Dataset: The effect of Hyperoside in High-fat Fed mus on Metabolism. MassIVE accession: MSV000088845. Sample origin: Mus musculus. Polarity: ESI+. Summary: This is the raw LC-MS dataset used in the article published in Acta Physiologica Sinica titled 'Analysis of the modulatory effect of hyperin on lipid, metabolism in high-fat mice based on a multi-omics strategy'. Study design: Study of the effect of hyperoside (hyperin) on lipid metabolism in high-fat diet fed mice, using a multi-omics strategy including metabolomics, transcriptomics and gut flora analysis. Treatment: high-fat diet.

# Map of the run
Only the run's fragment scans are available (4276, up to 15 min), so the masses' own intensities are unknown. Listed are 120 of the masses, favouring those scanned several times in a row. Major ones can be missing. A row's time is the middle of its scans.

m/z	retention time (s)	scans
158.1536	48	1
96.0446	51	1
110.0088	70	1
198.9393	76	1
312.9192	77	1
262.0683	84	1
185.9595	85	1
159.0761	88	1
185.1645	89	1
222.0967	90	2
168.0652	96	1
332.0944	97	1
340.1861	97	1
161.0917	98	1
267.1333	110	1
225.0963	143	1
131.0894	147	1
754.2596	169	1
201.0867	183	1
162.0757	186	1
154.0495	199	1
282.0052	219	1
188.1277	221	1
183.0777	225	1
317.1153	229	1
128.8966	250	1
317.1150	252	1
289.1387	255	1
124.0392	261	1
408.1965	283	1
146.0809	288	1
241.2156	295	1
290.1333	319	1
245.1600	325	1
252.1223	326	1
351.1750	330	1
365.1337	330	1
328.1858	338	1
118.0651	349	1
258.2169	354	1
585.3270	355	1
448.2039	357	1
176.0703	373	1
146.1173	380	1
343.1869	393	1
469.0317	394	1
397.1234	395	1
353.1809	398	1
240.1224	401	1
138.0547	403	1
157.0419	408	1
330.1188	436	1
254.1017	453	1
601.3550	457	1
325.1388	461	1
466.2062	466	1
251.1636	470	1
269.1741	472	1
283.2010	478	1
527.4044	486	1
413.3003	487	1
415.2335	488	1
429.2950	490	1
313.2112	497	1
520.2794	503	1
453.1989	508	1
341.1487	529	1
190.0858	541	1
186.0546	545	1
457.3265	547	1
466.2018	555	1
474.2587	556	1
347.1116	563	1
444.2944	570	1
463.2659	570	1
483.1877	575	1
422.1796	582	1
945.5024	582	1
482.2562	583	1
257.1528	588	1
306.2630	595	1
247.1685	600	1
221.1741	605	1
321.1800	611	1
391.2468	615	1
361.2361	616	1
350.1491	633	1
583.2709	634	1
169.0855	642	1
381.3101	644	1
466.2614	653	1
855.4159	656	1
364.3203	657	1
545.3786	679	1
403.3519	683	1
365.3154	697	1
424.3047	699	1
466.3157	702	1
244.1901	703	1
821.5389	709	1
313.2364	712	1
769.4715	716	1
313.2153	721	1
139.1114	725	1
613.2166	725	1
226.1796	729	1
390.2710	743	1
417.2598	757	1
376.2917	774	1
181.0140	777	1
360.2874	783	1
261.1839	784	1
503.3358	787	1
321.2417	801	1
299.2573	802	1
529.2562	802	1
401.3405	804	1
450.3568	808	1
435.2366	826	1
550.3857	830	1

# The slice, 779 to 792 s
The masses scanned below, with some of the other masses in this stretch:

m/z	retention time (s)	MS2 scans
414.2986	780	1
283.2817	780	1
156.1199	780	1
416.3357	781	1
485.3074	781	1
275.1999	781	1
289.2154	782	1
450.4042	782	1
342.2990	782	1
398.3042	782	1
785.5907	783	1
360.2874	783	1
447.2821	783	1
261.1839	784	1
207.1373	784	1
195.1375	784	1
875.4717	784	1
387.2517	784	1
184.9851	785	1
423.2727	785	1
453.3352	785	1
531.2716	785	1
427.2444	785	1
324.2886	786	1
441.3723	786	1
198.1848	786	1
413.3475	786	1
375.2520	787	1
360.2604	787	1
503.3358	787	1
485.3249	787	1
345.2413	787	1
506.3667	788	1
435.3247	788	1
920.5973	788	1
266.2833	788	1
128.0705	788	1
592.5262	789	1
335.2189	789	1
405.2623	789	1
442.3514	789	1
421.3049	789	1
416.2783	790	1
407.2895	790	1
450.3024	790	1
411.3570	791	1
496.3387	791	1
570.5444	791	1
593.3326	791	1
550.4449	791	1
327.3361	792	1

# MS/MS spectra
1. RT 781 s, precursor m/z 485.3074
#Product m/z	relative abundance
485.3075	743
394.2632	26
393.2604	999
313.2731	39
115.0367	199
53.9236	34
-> Ion C24H46NaO8+, likely [M+Na]+ of C24H46O8; structure open. (p = 0.84).
Peak formulas, by exact mass: 485.3075 C24H46NaO8+ (precursor); 393.2604 C21H38NaO5+ (C3H8O3 lost); 115.0367 C3H8NaO3+

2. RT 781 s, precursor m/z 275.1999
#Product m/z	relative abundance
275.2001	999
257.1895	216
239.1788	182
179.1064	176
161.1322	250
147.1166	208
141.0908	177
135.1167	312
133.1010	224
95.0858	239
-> Composition C18H27O2+; not identified further. (p = 1.00).
Peak formulas, by exact mass: 275.2001 C18H27O2+ (precursor); 257.1895 C18H25O+ (H2O lost); 239.1788 C18H23+ (2 H2O lost); 179.1064 C11H15O2+ (C7H12 lost); 161.1322 C12H17+; 147.1166 C11H15+; 141.0908 C8H13O2+; 135.1167 C10H15+; 133.1010 C10H13+; 95.0858 C7H11+

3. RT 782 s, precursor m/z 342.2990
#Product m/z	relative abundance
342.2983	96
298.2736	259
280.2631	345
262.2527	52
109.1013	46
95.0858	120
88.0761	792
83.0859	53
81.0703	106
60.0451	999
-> Tentative composition C20H40NO3+. (p = 0.81).
Peak formulas, by exact mass: 342.2983 C20H40NO3+ (precursor); 298.2736 C18H36NO2+ (C2H4O lost); 280.2631 C18H34NO+ (C2H6O2 lost); 262.2527 C18H32N+; 109.1013 C8H13+; 95.0858 C7H11+; 88.0761 C4H10NO+; 83.0859 C6H11+; 81.0703 C6H9+; 60.0451 C2H6NO+

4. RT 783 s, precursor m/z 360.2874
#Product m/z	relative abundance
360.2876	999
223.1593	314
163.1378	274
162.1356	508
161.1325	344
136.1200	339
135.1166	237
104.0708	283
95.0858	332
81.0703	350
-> Fragments with one fitting formula: 135.1166 C10H15+, 104.0708 C4H10NO2+, 95.0858 C7H11+, 81.0703 C6H9+. No formula scored well. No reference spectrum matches.

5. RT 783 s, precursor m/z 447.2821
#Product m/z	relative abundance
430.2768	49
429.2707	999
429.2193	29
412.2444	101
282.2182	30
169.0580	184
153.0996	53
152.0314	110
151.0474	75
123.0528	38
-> Ion C23H40N2NaO5+, likely [M+Na]+ of C23H40N2O5; structure open.

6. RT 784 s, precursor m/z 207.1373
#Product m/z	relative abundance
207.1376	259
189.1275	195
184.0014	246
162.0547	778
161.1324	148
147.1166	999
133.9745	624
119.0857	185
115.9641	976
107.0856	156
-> Mass differences fit H2O to 189.1275, CH2O2 to 161.1324, C2H4O2 to 147.1166. Fragments with one fitting formula: 161.1324 C12H17+, 147.1166 C11H15+, 119.0857 C9H11+, 107.0856 C8H11+. No formula scored well. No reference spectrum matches.

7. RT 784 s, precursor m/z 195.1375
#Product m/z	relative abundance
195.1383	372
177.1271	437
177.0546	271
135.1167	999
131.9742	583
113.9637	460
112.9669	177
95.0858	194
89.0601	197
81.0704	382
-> Composition C12H19O2+; not identified further. (p = 1.00).
Peak formulas, by exact mass: 195.1383 C12H19O2+ (precursor); 177.1271 C12H17O+ (H2O lost); 135.1167 C10H15+ (C2H4O2 lost); 95.0858 C7H11+; 81.0704 C6H9+

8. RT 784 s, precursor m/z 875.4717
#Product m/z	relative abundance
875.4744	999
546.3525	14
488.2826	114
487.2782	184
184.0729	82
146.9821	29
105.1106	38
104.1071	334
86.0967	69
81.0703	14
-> Fragments with one fitting formula: 104.1071 C5H14NO+, 86.0967 C5H12N+. Often a marker: 104.1071 (choline); isomers are possible. No formula scored well. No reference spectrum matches.

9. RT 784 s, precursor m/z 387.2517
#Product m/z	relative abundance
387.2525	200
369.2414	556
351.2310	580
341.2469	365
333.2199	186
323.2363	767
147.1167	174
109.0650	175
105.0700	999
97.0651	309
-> Ion C24H35O4+, likely [M+H]+ of C24H34O4; structure open. (p = 0.86). Likely class: Steroids and steroid derivatives.
Chance of each structure for C24H34O4 [M+H]+: 37% 3,12-Dioxochol-4-en-24-oic Acid, CC(CCC(=O)O)C1CCC2C3CCC4=CC(=O)CCC4(C)C3CC(=O)C12C; 5% CC12CCC(=O)C=C1CCC1C2CCC2(C)C1C1CCC1C2(O)CCC(=O)O; 58% something else
Peak formulas, by exact mass: 387.2525 C24H35O4+ (precursor); 369.2414 C24H33O3+ (H2O lost); 351.2310 C24H31O2+ (2 H2O lost); 341.2469 C23H33O2+ (CH2O2 lost); 323.2363 C23H31O+ (CH2O2 + H2O lost); 147.1167 C11H15+; 109.0650 C7H9O+; 105.0700 C8H9+; 97.0651 C6H9O+

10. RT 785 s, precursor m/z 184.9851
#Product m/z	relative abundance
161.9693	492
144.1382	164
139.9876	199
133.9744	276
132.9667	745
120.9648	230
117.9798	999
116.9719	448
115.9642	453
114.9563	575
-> Reads as inorganic or metal-containing ion. (p = 0.80)

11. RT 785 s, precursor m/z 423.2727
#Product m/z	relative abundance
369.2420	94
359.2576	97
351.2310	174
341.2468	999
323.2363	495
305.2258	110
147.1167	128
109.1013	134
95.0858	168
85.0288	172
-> Ion C24H39O6+, likely [M+H]+ of C24H38O6; structure open. (p = 0.94).
Chance of each structure for C24H38O6 [M+H]+: 18% CC(CCC(=O)O)C1CCC2C(C(=O)O)C(C3(C)CCCCC3C(=O)O)CCC12C; 8% CC(CCC(=O)O)C1CCC(C2CCC3CCCCC3(C)C2C(=O)O)C1(C)C(=O)O; 74% something else
Peak formulas, by exact mass: 369.2420 C24H33O3+ (3 H2O lost); 359.2576 C23H35O3+ (CH2O2 + H2O lost); 351.2310 C24H31O2+; 341.2468 C23H33O2+; 323.2363 C23H31O+; 305.2258 C23H29+; 147.1167 C11H15+; 109.1013 C8H13+; 95.0858 C7H11+; 85.0288 C4H5O2+

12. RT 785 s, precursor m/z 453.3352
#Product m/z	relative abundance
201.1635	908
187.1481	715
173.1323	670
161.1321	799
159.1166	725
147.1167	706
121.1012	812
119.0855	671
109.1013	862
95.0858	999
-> Composition C30H45O3+; not identified further. (p = 1.00). Likely class: Prenol lipids.
Peak formulas, by exact mass: 201.1635 C15H21+; 187.1481 C14H19+; 173.1323 C13H17+; 161.1321 C12H17+; 159.1166 C12H15+; 147.1167 C11H15+; 121.1012 C9H13+; 119.0855 C9H11+; 109.1013 C8H13+; 95.0858 C7H11+

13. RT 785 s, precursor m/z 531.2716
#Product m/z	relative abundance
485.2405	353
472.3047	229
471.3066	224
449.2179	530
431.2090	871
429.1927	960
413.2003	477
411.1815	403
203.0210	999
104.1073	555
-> Fragments with one fitting formula: 104.1073 C5H14NO+. Often a marker: 104.1073 (choline); isomers are possible. No formula scored well. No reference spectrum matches.

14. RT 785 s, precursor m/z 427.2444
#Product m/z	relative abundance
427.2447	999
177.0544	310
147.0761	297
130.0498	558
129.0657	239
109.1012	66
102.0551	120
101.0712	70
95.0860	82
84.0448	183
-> Composition C24H36NaO5+; not identified further. This ion alone may not settle the call. Much of the strong signal is not assigned to this ion.

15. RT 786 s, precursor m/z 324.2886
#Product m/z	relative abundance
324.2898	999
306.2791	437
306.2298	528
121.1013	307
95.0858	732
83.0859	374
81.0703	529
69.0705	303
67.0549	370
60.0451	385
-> Composition C20H38NO2+; not identified further. (p = 1.00).
Peak formulas, by exact mass: 324.2898 C20H38NO2+ (precursor); 306.2791 C20H36NO+ (H2O lost); 121.1013 C9H13+; 95.0858 C7H11+; 83.0859 C6H11+; 81.0703 C6H9+; 69.0705 C5H9+; 67.0549 C5H7+; 60.0451 C2H6NO+

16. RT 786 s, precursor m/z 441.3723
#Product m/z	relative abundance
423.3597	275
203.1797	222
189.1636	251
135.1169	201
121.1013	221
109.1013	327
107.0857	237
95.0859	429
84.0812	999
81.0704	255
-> Fragments with one fitting formula: 135.1169 C10H15+, 121.1013 C9H13+, 109.1013 C8H13+, 107.0857 C8H11+, 95.0859 C7H11+, 84.0812 C5H10N+, 81.0704 C6H9+. Often a marker: 84.0812 (lysine or pipecolate immonium); isomers are possible. No formula scored well. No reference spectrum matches.

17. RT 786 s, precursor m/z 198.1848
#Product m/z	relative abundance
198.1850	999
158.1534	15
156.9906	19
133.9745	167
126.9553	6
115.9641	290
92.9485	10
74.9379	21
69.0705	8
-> Tentative composition C12H24NO+. This spectrum alone may not be enough to confirm it.

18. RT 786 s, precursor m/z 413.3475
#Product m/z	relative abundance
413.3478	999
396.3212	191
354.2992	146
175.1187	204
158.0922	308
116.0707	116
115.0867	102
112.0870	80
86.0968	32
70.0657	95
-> C16:0 N-Acyl Arginine, C22H44N4O3, [M+H]+, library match (level 2). SMILES CCCCCCCCCCCCCCCC(=O)NC(CCCNC(=N)N)C(=O)O The spectrum does not place double bonds or branches.
Peak formulas, by exact mass: 413.3478 C22H45N4O3+ (precursor); 396.3212 C22H42N3O3+ (NH3 lost); 175.1187 C6H15N4O2+; 158.0922 C6H12N3O2+; 116.0707 C5H10NO2+; 115.0867 C5H11N2O+; 112.0870 C5H10N3+; 70.0657 C4H8N+

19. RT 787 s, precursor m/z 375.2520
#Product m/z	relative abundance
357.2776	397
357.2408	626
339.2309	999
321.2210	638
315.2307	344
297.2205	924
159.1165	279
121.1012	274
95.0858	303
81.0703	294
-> Composition C23H35O4+; not identified further. (p = 0.99). Likely class: Steroids and steroid derivatives.
Chance of each structure: 7% CC(CC(=O)O)C1CCC2C3C(=O)CC4CC(=O)CCC4(C)C3CCC12C as [M+H]+; 4% Calcitroate, C=C1C(=CC=C2CCCC3(C)C2CCC3C(C)CC(=O)O)CC(O)CC1O as [M+H]+; 4% CC(CC(=O)O)C1CCC2C3C(O)CC4CC(=O)CCC4(C)C3CC(O)C12C as [M+H-H2O]+; 85% something else
Peak formulas, by exact mass: 339.2309 C23H31O2+ (2 H2O lost); 321.2210 C23H29O+ (3 H2O lost); 297.2205 C21H29O+ (C2H6O3 lost); 159.1165 C12H15+; 121.1012 C9H13+; 95.0858 C7H11+; 81.0703 C6H9+

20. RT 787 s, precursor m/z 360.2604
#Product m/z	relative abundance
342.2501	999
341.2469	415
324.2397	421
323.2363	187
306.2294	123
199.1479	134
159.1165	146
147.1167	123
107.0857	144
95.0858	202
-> Mass differences fit H2O to 342.2501, 2 H2O to 324.2397, 3 H2O to 306.2294. Fragments with one fitting formula: 159.1165 C12H15+, 147.1167 C11H15+, 107.0857 C8H11+, 95.0858 C7H11+. No formula scored well. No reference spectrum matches.

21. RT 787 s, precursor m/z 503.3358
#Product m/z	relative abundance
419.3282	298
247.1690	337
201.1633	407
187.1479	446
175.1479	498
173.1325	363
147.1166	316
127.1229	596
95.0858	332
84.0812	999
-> Fragments with one fitting formula: 173.1325 C13H17+, 147.1166 C11H15+, 127.1229 C7H15N2+, 95.0858 C7H11+, 84.0812 C5H10N+. Often a marker: 84.0812 (lysine or pipecolate immonium); isomers are possible. No formula scored well. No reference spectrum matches.

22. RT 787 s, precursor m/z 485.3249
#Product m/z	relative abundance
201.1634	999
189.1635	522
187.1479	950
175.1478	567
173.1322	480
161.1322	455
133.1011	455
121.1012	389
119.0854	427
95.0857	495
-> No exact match. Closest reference: Asiatic Acid, CC1CCC2(C(=O)O)CCC3(C)C(=CCC4C5(C)CC(O)C(O)C(C)(CO)C5CCC43C)C2C1C ([M+H-H2O]+ 471.3469), shifted by +13.9793 (+O -H2). Ion formula C30H45O5+. Probably CH2 oxidized to a carbonyl; the site is not known. The formula is firmer than the structure.
Peak formulas, by exact mass: 201.1634 C15H21+; 189.1635 C14H21+; 187.1479 C14H19+; 175.1478 C13H19+; 173.1322 C13H17+; 161.1322 C12H17+; 133.1011 C10H13+; 121.1012 C9H13+; 119.0854 C9H11+; 95.0857 C7H11+

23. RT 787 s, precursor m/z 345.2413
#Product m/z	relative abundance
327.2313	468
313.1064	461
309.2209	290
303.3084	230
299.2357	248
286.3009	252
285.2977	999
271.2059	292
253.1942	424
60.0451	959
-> Composition C22H33O3+; not identified further.

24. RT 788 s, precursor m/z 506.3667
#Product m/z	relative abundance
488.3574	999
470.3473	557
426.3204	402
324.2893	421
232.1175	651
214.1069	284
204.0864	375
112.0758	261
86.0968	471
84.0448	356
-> Mass differences fit H2O to 488.3574, 2 H2O to 470.3473. Tentative formulas, best first: C26H52NO8+, score 0.90. If right, neutral C26H51NO8, [M+H]+. Assuming C26H52NO8+: assigned product ions: 488.3574 C26H50NO7+, 470.3473 C26H48NO6+, 426.3204 C24H44NO5+, 324.2893 C20H38NO2+, 232.1175 C10H18NO5+, 214.1069 C10H16NO4+, 204.0864 C8H14NO5+, 112.0758 C6H10NO+, 86.0968 C5H12N+, 84.0448 C4H6NO+. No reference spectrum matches.

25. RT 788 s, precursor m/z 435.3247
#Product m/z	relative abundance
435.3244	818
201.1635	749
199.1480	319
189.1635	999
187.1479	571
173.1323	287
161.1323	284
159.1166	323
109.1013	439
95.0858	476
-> Composition C30H43O2+; not identified further. (p = 1.00).
Peak formulas, by exact mass: 435.3244 C30H43O2+ (precursor); 201.1635 C15H21+; 199.1480 C15H19+; 189.1635 C14H21+; 187.1479 C14H19+; 173.1323 C13H17+; 161.1323 C12H17+; 159.1166 C12H15+; 109.1013 C8H13+; 95.0858 C7H11+

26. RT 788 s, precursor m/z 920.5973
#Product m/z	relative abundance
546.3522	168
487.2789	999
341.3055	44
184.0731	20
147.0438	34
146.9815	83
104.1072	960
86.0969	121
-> Fragments with one fitting formula: 104.1072 C5H14NO+, 86.0969 C5H12N+. Often a marker: 104.1072 (choline); isomers are possible. No formula scored well. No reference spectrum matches.

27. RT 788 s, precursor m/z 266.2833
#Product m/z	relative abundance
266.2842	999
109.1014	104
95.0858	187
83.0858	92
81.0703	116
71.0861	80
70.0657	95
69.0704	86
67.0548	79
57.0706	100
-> Ion C18H36N+, likely [M+H]+ of C18H35N; structure open. (p = 0.70).
Chance of each structure for C18H35N [M+H]+: 25% octadec-1-yn-1-amine, CCCCCCCCCCCCCCCCC#CN; 75% something else
Peak formulas, by exact mass: 266.2842 C18H36N+ (precursor); 109.1014 C8H13+; 95.0858 C7H11+; 83.0858 C6H11+; 81.0703 C6H9+; 71.0861 C5H11+; 70.0657 C4H8N+; 69.0704 C5H9+; 67.0548 C5H7+; 57.0706 C4H9+

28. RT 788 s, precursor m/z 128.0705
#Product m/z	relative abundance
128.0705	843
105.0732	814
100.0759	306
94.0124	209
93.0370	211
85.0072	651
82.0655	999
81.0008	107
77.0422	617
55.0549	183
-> Composition C6H10NO2+; not identified further.

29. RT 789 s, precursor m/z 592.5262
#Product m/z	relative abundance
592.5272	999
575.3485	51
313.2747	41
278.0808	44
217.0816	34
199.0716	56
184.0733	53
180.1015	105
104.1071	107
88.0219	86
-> Fragments with one fitting formula: 104.1071 C5H14NO+. Often a marker: 104.1071 (choline); isomers are possible. No formula scored well. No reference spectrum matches.

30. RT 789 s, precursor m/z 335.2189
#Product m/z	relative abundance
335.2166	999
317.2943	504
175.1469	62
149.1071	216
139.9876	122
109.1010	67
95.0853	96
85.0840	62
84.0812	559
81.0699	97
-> Fragments with one fitting formula: 149.1071 C9H13N2+, 109.1010 C8H13+, 95.0853 C7H11+, 84.0812 C5H10N+, 81.0699 C6H9+. Often a marker: 84.0812 (lysine or pipecolate immonium); isomers are possible. No formula scored well. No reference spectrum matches.

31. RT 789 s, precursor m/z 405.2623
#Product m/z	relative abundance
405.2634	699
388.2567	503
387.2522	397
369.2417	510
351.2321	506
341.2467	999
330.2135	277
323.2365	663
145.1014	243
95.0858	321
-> Ion C24H37O5+, likely [M+H]+ of C24H36O5; structure open. (p = 0.89). Likely class: Steroids and steroid derivatives.
Peak formulas, by exact mass: 405.2634 C24H37O5+ (precursor); 387.2522 C24H35O4+ (H2O lost); 369.2417 C24H33O3+ (2 H2O lost); 351.2321 C24H31O2+ (3 H2O lost); 341.2467 C23H33O2+ (CH2O2 + H2O lost); 323.2365 C23H31O+; 145.1014 C11H13+; 95.0858 C7H11+

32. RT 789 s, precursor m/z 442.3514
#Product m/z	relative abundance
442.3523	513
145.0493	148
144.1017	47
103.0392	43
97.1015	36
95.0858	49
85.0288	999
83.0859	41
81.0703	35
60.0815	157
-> Level 3: CAR 18:1;O | C25H47NO5 | [M+H]+.
Peak formulas, by exact mass: 442.3523 C25H48NO5+ (precursor); 145.0493 C6H9O4+; 144.1017 C7H14NO2+; 103.0392 C4H7O3+; 95.0858 C7H11+; 85.0288 C4H5O2+; 83.0859 C6H11+; 60.0815 C3H10N+

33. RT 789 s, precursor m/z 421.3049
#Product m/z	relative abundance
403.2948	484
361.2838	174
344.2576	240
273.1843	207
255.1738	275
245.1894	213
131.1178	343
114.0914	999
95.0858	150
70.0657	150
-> Tentative composition C24H41N2O4+. (p = 0.89).
Peak formulas, by exact mass: 403.2948 C24H39N2O3+ (H2O lost); 361.2838 C22H37N2O2+ (C2H4O2 lost); 344.2576 C22H34NO2+ (C2H7NO2 lost); 273.1843 C18H25O2+; 245.1894 C17H25O+; 131.1178 C6H15N2O+; 114.0914 C6H12NO+; 95.0858 C7H11+; 70.0657 C4H8N+

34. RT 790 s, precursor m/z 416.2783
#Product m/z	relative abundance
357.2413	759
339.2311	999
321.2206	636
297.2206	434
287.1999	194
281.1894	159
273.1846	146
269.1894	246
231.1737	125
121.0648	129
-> Composition C25H38NO4+; not identified further. (p = 0.96).
Peak formulas, by exact mass: 357.2413 C23H33O3+ (C2H5NO lost); 339.2311 C23H31O2+ (C2H7NO2 lost); 321.2206 C23H29O+; 297.2206 C21H29O+; 287.1999 C19H27O2+; 281.1894 C20H25O+; 273.1846 C18H25O2+; 269.1894 C19H25O+; 231.1737 C16H23O+; 121.0648 C8H9O+

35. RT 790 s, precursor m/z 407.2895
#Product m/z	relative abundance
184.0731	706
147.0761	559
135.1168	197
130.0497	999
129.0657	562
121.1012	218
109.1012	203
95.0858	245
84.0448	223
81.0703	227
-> [M+H]+ of C23H38N2O4. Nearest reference: FA 18:3 amide of glutamine; the fit is partial.
Peak formulas, by exact mass: 147.0761 C5H11N2O3+; 135.1168 C10H15+; 130.0497 C5H8NO3+; 129.0657 C5H9N2O2+; 121.1012 C9H13+; 109.1012 C8H13+; 95.0858 C7H11+; 84.0448 C4H6NO+; 81.0703 C6H9+

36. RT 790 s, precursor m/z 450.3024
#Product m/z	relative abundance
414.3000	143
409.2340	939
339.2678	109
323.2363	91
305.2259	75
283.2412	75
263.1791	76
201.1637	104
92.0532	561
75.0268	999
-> No formula scored well. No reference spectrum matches.

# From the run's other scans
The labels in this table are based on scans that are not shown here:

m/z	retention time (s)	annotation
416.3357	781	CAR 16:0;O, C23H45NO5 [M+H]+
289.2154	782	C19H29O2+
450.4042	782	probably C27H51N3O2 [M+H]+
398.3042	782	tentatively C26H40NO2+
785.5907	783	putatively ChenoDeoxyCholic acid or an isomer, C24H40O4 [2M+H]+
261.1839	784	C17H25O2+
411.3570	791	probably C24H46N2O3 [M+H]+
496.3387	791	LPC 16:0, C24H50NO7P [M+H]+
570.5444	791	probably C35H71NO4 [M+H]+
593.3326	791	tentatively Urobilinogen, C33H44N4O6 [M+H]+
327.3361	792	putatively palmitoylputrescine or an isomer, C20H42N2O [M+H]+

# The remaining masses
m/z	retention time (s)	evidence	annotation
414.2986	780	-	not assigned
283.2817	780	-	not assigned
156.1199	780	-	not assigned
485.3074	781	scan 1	probably C24H46O8 [M+Na]+
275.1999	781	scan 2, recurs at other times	C18H27O2+ (perhaps background, or a peak's tail)
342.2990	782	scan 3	tentatively C20H40NO3+
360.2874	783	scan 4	not assigned
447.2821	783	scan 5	probably C23H40N2O5 [M+Na]+
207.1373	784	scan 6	not assigned
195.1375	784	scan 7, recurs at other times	C12H19O2+ (perhaps background, or a peak's tail)
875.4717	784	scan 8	not assigned
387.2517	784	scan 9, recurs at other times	probably C24H34O4 [M+H]+ (perhaps background, or a peak's tail)
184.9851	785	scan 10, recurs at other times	probably an inorganic or metal-containing ion (perhaps background, or a peak's tail)
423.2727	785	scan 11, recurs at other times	probably C24H38O6 [M+H]+ (perhaps background, or a peak's tail)
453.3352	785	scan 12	C30H45O3+
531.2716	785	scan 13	not assigned
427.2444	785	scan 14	probably C24H36NaO5+ (the spectrum may be mixed)
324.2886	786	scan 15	C20H38NO2+
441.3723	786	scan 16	not assigned
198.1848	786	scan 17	tentatively C12H24NO+
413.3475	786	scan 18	putatively C16:0 N-Acyl Arginine or an isomer, C22H44N4O3 [M+H]+
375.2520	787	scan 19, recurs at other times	C23H35O4+ (perhaps background, or a peak's tail)
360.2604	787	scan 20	not assigned
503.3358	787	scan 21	not assigned
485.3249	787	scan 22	C30H45O5+
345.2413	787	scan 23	probably C22H33O3+
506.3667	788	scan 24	not assigned
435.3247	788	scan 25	C30H43O2+
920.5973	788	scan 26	not assigned
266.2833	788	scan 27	probably C18H35N [M+H]+
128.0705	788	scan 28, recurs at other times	probably C6H10NO2+ (perhaps background, or a peak's tail)
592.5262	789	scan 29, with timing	probably [M+Na]+ of the molecule that gives 570.5444 (C35H71NO4)
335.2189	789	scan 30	not assigned
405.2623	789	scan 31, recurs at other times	probably C24H36O5 [M+H]+ (perhaps background, or a peak's tail)
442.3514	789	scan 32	CAR 18:1;O, C25H47NO5 [M+H]+
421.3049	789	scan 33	tentatively C24H41N2O4+
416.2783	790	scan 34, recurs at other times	C25H38NO4+ (perhaps background, or a peak's tail)
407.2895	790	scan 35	tentatively FA 18:3 amide of glutamine or an isomer, C23H38N2O4 [M+H]+
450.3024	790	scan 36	not assigned
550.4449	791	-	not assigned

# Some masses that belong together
- At 791 s, 2 masses probably come from one molecule, C35H71NO4: 570.5444 [M+H]+ and 592.5262 [M+Na]+.